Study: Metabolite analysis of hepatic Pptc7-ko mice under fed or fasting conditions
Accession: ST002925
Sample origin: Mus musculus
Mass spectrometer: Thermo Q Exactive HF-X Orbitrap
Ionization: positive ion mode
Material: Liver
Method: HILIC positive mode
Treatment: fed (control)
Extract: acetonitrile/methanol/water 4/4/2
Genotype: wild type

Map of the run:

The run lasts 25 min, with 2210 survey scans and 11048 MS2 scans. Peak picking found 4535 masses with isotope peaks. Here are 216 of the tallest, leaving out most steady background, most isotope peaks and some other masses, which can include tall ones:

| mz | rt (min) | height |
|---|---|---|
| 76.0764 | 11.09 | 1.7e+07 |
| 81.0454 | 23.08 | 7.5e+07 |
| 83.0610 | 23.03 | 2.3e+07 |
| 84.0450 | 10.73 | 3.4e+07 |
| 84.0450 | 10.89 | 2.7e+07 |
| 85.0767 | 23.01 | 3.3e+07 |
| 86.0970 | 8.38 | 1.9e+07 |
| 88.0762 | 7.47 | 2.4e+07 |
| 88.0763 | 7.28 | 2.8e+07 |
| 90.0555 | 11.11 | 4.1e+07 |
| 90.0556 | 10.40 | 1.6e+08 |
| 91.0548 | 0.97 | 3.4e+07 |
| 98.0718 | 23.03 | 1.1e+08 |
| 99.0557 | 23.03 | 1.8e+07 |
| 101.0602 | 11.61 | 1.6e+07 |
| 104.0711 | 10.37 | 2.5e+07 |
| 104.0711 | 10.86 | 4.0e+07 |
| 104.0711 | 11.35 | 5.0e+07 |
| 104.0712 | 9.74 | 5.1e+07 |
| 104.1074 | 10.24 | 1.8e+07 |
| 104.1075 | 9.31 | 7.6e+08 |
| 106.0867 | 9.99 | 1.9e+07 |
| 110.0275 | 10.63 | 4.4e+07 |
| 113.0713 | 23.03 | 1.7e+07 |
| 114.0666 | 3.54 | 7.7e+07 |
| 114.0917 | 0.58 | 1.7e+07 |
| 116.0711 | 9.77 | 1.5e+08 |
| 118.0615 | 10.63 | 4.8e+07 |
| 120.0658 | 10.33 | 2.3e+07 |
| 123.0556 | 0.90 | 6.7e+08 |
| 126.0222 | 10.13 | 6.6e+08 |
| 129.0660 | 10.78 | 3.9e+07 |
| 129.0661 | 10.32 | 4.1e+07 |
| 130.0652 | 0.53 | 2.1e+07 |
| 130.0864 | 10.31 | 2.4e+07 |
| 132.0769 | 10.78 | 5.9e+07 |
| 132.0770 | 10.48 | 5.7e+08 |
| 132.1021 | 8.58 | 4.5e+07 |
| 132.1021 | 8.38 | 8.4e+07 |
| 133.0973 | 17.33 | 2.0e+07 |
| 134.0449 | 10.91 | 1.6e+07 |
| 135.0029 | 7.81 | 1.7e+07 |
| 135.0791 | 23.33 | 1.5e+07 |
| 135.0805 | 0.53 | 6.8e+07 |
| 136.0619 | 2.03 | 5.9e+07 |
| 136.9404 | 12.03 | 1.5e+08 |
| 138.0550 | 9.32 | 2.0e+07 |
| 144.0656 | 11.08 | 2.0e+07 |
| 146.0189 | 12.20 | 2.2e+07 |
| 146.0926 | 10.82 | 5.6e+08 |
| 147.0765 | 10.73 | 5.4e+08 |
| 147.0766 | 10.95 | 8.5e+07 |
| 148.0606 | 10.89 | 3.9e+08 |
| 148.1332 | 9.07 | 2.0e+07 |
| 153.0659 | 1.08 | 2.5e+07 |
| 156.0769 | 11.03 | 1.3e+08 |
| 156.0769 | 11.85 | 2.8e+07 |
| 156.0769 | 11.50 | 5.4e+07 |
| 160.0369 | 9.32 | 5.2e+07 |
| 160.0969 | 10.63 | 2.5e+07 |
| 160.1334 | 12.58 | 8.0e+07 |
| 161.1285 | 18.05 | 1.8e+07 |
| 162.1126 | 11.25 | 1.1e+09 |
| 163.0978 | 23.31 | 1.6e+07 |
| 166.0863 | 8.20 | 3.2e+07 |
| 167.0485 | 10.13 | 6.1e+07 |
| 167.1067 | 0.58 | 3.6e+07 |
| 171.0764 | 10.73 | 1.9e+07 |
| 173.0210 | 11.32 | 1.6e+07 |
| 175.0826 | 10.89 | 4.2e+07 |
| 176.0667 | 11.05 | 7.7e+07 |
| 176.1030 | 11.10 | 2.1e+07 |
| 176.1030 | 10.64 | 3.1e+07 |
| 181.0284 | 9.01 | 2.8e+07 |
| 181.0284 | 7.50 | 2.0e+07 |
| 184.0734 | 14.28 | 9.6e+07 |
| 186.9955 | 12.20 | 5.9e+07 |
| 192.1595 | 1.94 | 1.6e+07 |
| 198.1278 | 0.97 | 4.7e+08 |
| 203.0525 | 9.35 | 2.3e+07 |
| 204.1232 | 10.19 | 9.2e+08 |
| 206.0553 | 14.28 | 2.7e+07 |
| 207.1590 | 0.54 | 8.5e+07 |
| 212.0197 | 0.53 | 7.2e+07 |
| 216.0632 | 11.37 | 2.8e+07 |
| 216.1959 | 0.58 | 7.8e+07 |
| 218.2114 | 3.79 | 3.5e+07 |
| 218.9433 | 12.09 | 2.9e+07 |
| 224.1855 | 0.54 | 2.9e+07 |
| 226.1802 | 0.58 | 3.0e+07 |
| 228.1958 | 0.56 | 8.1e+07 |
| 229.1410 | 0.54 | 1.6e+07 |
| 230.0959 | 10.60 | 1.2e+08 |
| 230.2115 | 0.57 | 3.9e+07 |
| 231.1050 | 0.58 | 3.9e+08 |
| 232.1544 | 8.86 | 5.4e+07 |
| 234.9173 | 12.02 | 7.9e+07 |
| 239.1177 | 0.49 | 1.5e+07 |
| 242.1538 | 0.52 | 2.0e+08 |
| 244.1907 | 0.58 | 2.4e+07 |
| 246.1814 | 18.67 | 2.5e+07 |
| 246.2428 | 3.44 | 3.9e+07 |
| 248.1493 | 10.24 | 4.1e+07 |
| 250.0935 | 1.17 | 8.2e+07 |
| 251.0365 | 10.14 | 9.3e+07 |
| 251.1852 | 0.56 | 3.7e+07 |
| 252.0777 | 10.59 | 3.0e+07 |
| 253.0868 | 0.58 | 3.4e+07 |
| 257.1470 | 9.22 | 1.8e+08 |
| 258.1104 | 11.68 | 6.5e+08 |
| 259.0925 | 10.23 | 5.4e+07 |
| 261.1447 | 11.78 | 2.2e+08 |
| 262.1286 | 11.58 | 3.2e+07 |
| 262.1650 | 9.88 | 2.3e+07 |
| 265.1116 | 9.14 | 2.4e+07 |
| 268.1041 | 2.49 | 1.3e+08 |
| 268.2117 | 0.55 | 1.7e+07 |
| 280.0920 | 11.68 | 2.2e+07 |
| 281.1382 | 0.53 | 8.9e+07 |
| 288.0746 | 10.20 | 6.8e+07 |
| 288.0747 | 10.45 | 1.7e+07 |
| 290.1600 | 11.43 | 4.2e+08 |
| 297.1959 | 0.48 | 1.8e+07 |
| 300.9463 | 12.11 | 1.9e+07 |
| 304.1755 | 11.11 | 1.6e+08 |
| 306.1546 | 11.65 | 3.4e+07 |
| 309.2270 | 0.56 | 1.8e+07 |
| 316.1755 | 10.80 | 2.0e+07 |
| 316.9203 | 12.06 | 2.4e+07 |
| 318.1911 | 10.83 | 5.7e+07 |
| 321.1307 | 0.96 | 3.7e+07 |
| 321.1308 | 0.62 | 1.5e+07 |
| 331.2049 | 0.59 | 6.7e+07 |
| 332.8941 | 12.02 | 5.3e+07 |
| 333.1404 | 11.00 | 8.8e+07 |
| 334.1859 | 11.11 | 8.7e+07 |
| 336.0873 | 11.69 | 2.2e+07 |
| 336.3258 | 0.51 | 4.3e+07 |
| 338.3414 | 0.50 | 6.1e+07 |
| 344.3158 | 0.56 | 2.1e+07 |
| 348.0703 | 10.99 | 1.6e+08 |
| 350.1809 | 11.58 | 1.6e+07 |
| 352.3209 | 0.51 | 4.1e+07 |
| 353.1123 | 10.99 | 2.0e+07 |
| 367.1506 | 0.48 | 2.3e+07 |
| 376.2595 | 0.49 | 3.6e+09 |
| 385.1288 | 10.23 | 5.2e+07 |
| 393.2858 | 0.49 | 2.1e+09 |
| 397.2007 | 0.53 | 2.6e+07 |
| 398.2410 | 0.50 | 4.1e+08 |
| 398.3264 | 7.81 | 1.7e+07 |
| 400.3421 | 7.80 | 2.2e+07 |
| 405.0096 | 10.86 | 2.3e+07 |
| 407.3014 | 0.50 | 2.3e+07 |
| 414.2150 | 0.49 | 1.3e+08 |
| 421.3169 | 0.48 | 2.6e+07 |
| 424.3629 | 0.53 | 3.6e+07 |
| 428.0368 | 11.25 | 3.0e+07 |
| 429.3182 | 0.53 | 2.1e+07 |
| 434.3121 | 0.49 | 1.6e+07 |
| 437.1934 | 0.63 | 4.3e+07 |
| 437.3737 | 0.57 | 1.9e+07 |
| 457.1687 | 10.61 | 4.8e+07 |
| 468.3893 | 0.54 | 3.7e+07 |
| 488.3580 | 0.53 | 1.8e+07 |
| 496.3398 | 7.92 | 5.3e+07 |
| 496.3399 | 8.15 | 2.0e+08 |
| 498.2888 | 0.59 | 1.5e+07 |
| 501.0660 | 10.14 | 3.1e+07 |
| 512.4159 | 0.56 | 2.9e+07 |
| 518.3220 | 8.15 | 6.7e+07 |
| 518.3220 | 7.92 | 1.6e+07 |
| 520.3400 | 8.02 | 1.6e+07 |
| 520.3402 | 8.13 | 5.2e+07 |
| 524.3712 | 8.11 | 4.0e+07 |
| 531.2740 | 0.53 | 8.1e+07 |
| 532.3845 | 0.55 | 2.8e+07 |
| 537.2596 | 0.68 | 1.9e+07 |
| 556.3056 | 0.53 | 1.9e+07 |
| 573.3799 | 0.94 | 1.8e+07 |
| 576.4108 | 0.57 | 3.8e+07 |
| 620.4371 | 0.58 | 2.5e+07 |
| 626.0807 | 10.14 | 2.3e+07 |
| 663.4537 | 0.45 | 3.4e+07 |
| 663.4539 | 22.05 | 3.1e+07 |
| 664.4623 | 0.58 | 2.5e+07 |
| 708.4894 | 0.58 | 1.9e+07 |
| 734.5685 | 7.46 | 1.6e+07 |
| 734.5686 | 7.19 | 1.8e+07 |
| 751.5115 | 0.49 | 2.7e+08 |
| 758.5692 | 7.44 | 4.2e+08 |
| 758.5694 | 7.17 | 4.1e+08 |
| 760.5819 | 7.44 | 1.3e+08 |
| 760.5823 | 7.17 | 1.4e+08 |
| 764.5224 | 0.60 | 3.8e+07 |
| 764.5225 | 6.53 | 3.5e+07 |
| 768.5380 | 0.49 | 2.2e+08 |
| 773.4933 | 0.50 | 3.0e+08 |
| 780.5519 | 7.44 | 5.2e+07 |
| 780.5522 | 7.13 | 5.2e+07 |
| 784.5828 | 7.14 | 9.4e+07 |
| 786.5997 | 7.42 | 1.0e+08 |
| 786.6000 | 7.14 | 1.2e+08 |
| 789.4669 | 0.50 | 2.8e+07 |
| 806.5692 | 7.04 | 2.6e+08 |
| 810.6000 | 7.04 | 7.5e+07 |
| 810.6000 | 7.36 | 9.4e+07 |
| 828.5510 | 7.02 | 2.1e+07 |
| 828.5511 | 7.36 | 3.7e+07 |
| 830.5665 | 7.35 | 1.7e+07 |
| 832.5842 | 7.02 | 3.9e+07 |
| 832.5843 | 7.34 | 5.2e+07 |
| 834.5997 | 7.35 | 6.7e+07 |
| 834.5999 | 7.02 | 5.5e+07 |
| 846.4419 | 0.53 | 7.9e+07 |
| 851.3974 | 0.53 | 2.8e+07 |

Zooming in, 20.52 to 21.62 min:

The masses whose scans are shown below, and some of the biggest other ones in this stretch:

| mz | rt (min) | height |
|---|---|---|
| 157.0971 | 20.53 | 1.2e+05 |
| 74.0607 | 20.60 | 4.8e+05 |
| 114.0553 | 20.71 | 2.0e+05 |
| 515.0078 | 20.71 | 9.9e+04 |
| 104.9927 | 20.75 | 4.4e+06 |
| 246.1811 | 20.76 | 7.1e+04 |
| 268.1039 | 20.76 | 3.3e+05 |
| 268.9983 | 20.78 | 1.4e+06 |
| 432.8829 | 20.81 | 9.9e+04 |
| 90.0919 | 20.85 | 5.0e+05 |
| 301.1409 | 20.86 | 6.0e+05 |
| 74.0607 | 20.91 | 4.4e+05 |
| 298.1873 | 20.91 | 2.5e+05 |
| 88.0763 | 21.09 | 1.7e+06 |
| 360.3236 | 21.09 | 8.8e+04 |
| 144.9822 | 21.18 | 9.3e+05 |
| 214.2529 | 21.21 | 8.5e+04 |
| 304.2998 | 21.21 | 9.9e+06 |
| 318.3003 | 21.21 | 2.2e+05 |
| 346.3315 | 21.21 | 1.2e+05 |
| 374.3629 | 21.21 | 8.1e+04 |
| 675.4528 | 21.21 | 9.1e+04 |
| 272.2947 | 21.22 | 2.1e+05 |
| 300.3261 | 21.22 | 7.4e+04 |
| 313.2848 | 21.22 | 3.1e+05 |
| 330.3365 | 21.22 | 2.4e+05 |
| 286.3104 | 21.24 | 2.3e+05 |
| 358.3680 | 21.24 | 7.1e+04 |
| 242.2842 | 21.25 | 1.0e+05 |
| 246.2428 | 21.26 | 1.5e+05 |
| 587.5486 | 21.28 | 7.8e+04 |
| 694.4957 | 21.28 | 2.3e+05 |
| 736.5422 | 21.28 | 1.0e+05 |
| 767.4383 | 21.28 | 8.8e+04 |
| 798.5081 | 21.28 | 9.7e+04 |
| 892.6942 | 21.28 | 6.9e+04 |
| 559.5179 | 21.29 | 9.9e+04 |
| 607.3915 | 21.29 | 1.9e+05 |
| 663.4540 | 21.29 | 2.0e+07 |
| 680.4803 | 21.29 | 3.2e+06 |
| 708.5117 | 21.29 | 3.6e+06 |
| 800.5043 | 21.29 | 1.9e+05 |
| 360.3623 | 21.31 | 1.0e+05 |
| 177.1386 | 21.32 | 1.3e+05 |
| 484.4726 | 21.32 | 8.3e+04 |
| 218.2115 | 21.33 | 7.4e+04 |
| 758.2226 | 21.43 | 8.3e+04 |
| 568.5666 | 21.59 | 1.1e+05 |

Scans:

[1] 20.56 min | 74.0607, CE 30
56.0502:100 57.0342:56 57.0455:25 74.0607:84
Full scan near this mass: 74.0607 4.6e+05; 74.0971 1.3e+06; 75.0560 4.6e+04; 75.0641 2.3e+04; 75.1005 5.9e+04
Tentative composition C3H8NO+. The spectrum may be mixed.
Peak assignments:
- 56.0502 = C3H6N+
- 57.0342 = C3H5O+
- 74.0607 = C3H8NO+ (precursor)
Ranked candidates for C3H7NO [M+H]+:
- 2-aminoprop-2-en-1-ol, C=C(N)CO, p=0.09
- N-Methylacetamide, CNC(C)=O, p=0.08
- Propanamide, CCC(N)=O, p=0.07
- Aminoacetone, CC(=O)CN, p=0.06
- 3-aminoprop-2-en-1-ol, NC=CCO, p=0.06
- something else, p=0.64

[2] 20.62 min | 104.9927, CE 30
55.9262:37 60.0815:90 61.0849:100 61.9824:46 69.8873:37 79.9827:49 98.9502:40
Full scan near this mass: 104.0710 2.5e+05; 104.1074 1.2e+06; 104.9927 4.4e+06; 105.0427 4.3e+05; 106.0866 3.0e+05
Likely inorganic or metal-containing ion.

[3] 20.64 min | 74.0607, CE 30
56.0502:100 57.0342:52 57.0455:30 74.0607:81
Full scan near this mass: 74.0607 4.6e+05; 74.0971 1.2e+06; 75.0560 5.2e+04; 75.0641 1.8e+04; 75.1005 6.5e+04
Tentative composition C3H8NO+. The spectrum may be mixed.
Peak assignments:
- 56.0502 = C3H6N+
- 57.0342 = C3H5O+
- 74.0607 = C3H8NO+ (precursor)
Ranked candidates for C3H7NO [M+H]+:
- 2-aminoprop-2-en-1-ol, C=C(N)CO, p=0.15
- N-Methylacetamide, CNC(C)=O, p=0.11
- Propanamide, CCC(N)=O, p=0.09
- 3-aminoprop-2-en-1-ol, NC=CCO, p=0.08
- Aminoacetone, CC(=O)CN, p=0.07
- something else, p=0.50

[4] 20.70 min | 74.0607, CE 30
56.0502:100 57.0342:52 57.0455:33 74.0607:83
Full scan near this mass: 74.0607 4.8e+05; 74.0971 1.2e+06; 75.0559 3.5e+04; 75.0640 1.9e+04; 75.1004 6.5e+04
Tentative composition C3H8NO+. The spectrum may be mixed.
Peak assignments:
- 56.0502 = C3H6N+
- 57.0342 = C3H5O+
- 74.0607 = C3H8NO+ (precursor)
Ranked candidates for C3H7NO [M+H]+:
- 2-aminoprop-2-en-1-ol, C=C(N)CO, p=0.09
- N-Methylacetamide, CNC(C)=O, p=0.08
- Propanamide, CCC(N)=O, p=0.07
- Aminoacetone, CC(=O)CN, p=0.06
- 3-aminoprop-2-en-1-ol, NC=CCO, p=0.06
- something else, p=0.64

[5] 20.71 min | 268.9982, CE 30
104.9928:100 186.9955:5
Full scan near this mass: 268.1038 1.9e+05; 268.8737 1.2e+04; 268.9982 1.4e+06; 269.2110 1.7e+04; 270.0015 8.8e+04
Probably not a sample metabolite as such: salt cluster ion, C6H9O6Na4+.

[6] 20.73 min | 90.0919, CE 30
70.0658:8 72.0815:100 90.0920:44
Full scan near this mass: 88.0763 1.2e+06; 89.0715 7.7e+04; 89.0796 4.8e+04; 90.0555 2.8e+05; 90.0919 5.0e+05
Losses from the precursor: H2O to 72.0815. Small ions: 72.0815 C4H10N+.

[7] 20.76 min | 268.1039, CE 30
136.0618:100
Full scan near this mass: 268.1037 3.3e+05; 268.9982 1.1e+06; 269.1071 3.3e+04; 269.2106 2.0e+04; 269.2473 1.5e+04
Composition C10H14N5O4+; not identified further.
Peak assignments:
- 136.0618 = C5H6N5+
Ranked candidates for C10H13N5O4 [M+H]+:
- 2-(hydroxymethyl)-5-(2-imino-1H-purin-9-yl)oxolane-3,4-diol, N=c1nc2c(c[nH]1)ncn2C1OC(CO)C(O)C1O, p=0.11
- Adenosine, Nc1ncnc2c1ncn2C1OC(CO)C(O)C1O, p=0.08
- 2-(6-aminopurin-9-yl)-5-methoxyoxolane-3,4-diol, COC1OC(n2cnc3c(N)ncnc32)C(O)C1O, p=0.06
- something else, p=0.75

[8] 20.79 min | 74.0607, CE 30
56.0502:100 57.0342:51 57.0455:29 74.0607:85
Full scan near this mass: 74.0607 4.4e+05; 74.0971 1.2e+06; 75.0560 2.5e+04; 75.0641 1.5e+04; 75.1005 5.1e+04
Tentative composition C3H8NO+. The spectrum may be mixed.
Peak assignments:
- 56.0502 = C3H6N+
- 57.0342 = C3H5O+
- 74.0607 = C3H8NO+ (precursor)
Ranked candidates for C3H7NO [M+H]+:
- 2-aminoprop-2-en-1-ol, C=C(N)CO, p=0.09
- N-Methylacetamide, CNC(C)=O, p=0.08
- Propanamide, CCC(N)=O, p=0.07
- Aminoacetone, CC(=O)CN, p=0.06
- 3-aminoprop-2-en-1-ol, NC=CCO, p=0.06
- something else, p=0.64

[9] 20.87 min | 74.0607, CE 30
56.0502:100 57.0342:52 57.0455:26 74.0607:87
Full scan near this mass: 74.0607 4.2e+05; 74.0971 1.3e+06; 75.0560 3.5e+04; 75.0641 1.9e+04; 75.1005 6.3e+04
Tentative composition C3H8NO+. The spectrum may be mixed.
Peak assignments:
- 56.0502 = C3H6N+
- 57.0342 = C3H5O+
- 74.0607 = C3H8NO+ (precursor)
Ranked candidates for C3H7NO [M+H]+:
- 2-aminoprop-2-en-1-ol, C=C(N)CO, p=0.09
- N-Methylacetamide, CNC(C)=O, p=0.08
- Propanamide, CCC(N)=O, p=0.07
- Aminoacetone, CC(=O)CN, p=0.06
- 3-aminoprop-2-en-1-ol, NC=CCO, p=0.06
- something else, p=0.64

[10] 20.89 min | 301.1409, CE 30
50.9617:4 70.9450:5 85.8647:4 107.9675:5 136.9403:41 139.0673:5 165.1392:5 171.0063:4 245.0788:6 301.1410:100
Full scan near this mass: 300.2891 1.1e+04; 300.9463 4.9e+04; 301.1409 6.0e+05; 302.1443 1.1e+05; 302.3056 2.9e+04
Losses from the precursor: C4H8 to 245.0788. Small ions: 165.1392 C10H17N2+.

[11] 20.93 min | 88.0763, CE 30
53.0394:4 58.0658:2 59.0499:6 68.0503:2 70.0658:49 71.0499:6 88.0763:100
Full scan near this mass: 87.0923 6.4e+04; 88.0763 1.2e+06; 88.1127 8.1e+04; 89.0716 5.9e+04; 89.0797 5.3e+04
Ion C4H10NO+, likely [M+H]+ of C4H9NO; structure open.
Peak assignments:
- 53.0394 = C4H5+
- 58.0658 = C3H8N+
- 59.0499 = C3H7O+
- 70.0658 = C4H8N+
- 71.0499 = C4H7O+
- 88.0763 = C4H10NO+ (precursor)
Ranked candidates for C4H9NO [M+H]+:
- 3-aminobut-3-en-2-ol, C=C(N)C(C)O, p=0.12
- 1-aminobut-3-en-1-ol, C=CCC(N)O, p=0.04
- 2-methylazetidin-2-ol, CC1(O)CCN1, p=0.04
- something else, p=0.80

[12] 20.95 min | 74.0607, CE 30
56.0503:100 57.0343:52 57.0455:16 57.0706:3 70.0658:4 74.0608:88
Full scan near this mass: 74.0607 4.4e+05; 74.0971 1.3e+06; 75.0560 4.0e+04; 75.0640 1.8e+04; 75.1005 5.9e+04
Tentative composition C3H8NO+. The spectrum may be mixed.
Peak assignments:
- 56.0503 = C3H6N+
- 57.0343 = C3H5O+
- 74.0608 = C3H8NO+ (precursor)
Ranked candidates for C3H7NO [M+H]+:
- 2-aminoprop-2-en-1-ol, C=C(N)CO, p=0.15
- N-Methylacetamide, CNC(C)=O, p=0.11
- Propanamide, CCC(N)=O, p=0.09
- 3-aminoprop-2-en-1-ol, NC=CCO, p=0.08
- Aminoacetone, CC(=O)CN, p=0.07
- something else, p=0.50

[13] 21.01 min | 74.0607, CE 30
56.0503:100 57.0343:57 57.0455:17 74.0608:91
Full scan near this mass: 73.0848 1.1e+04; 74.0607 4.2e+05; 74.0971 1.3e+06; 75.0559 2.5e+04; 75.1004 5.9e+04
Tentative composition C3H8NO+. The spectrum may be mixed.
Peak assignments:
- 56.0503 = C3H6N+
- 57.0343 = C3H5O+
- 74.0608 = C3H8NO+ (precursor)
Ranked candidates for C3H7NO [M+H]+:
- 2-aminoprop-2-en-1-ol, C=C(N)CO, p=0.09
- N-Methylacetamide, CNC(C)=O, p=0.08
- Propanamide, CCC(N)=O, p=0.07
- Aminoacetone, CC(=O)CN, p=0.06
- 3-aminoprop-2-en-1-ol, NC=CCO, p=0.06
- something else, p=0.64

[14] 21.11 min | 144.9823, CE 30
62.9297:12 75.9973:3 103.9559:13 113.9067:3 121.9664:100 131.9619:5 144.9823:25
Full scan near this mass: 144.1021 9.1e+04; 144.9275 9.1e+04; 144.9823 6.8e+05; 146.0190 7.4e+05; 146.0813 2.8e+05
Likely inorganic or metal-containing ion.

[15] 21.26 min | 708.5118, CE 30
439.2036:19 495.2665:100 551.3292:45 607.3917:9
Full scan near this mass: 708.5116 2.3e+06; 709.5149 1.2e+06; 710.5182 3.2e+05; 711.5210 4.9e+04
Candidate ion formulas, none certain: C44H71NO4P+ 0.20.

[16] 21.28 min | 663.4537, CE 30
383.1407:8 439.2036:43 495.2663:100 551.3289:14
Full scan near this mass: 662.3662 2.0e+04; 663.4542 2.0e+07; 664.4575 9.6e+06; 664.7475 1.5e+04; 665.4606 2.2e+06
[M+H]+ of C42H63O4P; probably Tris(2,4-di-tert-butylphenyl)phosphate, CC(C)(C)c1ccc(OP(=O)(Oc2ccc(C(C)(C)C)cc2C(C)(C)C)Oc2ccc(C(C)(C)C)cc2C(C)(C)C)c(C(C)(C)C)c1 or a near isomer. Class: Organic phosphoric acids and derivatives.
Peak assignments:
- 383.1407 = C22H24O4P+
- 439.2036 = C26H32O4P+
- 495.2663 = C30H40O4P+
- 551.3289 = C34H48O4P+
Ranked candidates for C42H63O4P [M+H]+:
- Tris(2,4-di-tert-butylphenyl)phosphate, CC(C)(C)c1ccc(OP(=O)(Oc2ccc(C(C)(C)C)cc2C(C)(C)C)Oc2ccc(C(C)(C)C)cc2C(C)(C)C)c(C(C)(C)C)c1, p=0.43
- tris(3,5-ditert-butylphenyl) phosphate, CC(C)(C)c1cc(OP(=O)(Oc2cc(C(C)(C)C)cc(C(C)(C)C)c2)Oc2cc(C(C)(C)C)cc(C(C)(C)C)c2)cc(C(C)(C)C)c1, p=0.03
- something else, p=0.54

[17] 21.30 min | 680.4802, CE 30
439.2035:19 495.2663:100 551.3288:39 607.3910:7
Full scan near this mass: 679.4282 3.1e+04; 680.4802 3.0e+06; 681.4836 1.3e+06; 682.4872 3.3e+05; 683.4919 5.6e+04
[M+NH4]+ of C42H63O4P; a weak lead is Tris(2,4-di-tert-butylphenyl)phosphate, CC(C)(C)c1ccc(OP(=O)(Oc2ccc(C(C)(C)C)cc2C(C)(C)C)Oc2ccc(C(C)(C)C)cc2C(C)(C)C)c(C(C)(C)C)c1 or something close to it.
Peak assignments:
- 439.2035 = C26H32O4P+
- 495.2663 = C30H40O4P+
- 551.3288 = C34H48O4P+
- 607.3910 = C38H56O4P+
Ranked candidates for C42H63O4P [M+NH4]+:
- Tris(2,4-di-tert-butylphenyl)phosphate, CC(C)(C)c1ccc(OP(=O)(Oc2ccc(C(C)(C)C)cc2C(C)(C)C)Oc2ccc(C(C)(C)C)cc2C(C)(C)C)c(C(C)(C)C)c1, p=0.31
- tris(3,5-ditert-butylphenyl) phosphate, CC(C)(C)c1cc(OP(=O)(Oc2cc(C(C)(C)C)cc(C(C)(C)C)c2)Oc2cc(C(C)(C)C)cc(C(C)(C)C)c2)cc(C(C)(C)C)c1, p=0.03
- something else, p=0.66

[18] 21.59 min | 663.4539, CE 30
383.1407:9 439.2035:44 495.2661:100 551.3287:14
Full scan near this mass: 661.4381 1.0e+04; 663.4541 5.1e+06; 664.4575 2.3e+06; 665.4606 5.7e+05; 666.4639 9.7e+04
[M+H]+ of C42H63O4P; probably Tris(2,4-di-tert-butylphenyl)phosphate, CC(C)(C)c1ccc(OP(=O)(Oc2ccc(C(C)(C)C)cc2C(C)(C)C)Oc2ccc(C(C)(C)C)cc2C(C)(C)C)c(C(C)(C)C)c1 or a near isomer. Class: Organic phosphoric acids and derivatives.
Peak assignments:
- 383.1407 = C22H24O4P+
- 439.2035 = C26H32O4P+
- 495.2661 = C30H40O4P+
- 551.3287 = C34H48O4P+
Ranked candidates for C42H63O4P [M+H]+:
- Tris(2,4-di-tert-butylphenyl)phosphate, CC(C)(C)c1ccc(OP(=O)(Oc2ccc(C(C)(C)C)cc2C(C)(C)C)Oc2ccc(C(C)(C)C)cc2C(C)(C)C)c(C(C)(C)C)c1, p=0.43
- tris(3,5-ditert-butylphenyl) phosphate, CC(C)(C)c1cc(OP(=O)(Oc2cc(C(C)(C)C)cc(C(C)(C)C)c2)Oc2cc(C(C)(C)C)cc(C(C)(C)C)c2)cc(C(C)(C)C)c1, p=0.03
- something else, p=0.54

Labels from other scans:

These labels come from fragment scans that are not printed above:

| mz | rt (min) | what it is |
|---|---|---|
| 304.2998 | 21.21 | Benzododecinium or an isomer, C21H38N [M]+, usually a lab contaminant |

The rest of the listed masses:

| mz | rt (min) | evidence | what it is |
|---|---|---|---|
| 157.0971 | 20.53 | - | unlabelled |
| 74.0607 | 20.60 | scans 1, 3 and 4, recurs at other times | tentatively C3H8NO+ (the spectrum may be mixed) (perhaps background, or a peak's tail) |
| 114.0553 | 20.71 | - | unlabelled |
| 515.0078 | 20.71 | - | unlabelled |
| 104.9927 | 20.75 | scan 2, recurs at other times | probably an inorganic or metal-containing ion (perhaps background, or a peak's tail) |
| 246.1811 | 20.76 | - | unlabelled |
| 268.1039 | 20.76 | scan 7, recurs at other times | C10H14N5O4+ (perhaps background, or a peak's tail) |
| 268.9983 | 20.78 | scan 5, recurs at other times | probably a salt cluster ion (perhaps background, or a peak's tail) |
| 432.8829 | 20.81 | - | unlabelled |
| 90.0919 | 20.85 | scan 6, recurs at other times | unlabelled (perhaps background, or a peak's tail) |
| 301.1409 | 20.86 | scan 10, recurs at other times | unlabelled (perhaps background, or a peak's tail) |
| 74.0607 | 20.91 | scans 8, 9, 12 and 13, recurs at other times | tentatively C3H8NO+ (the spectrum may be mixed) (perhaps background, or a peak's tail) |
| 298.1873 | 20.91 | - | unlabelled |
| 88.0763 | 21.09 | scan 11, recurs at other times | probably C4H9NO [M+H]+ (perhaps background, or a peak's tail) |
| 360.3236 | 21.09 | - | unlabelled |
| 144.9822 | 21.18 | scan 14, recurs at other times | probably an inorganic or metal-containing ion (perhaps background, or a peak's tail) |
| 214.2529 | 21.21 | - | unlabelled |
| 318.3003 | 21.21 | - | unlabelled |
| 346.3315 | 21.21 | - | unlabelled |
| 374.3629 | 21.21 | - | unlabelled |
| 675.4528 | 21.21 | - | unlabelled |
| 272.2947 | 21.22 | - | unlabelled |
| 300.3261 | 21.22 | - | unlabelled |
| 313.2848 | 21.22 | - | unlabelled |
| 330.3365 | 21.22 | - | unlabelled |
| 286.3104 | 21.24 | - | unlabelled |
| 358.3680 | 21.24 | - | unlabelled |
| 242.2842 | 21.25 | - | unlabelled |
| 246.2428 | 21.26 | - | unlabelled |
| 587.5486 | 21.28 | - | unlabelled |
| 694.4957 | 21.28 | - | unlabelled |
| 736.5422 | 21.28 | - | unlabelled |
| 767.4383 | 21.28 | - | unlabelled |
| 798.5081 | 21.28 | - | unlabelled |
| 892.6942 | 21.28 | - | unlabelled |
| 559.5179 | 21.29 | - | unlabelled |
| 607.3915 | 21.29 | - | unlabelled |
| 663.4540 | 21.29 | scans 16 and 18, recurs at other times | likely Tris(2,4-di-tert-butylphenyl)phosphate or an isomer, C42H63O4P [M+H]+, usually a lab contaminant (perhaps background, or a peak's tail) |
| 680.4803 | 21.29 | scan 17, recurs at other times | tentatively Tris(2,4-di-tert-butylphenyl)phosphate or an isomer, C42H63O4P [M+NH4]+, usually a lab contaminant (perhaps background, or a peak's tail) |
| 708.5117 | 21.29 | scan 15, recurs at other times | unlabelled (perhaps background, or a peak's tail) |
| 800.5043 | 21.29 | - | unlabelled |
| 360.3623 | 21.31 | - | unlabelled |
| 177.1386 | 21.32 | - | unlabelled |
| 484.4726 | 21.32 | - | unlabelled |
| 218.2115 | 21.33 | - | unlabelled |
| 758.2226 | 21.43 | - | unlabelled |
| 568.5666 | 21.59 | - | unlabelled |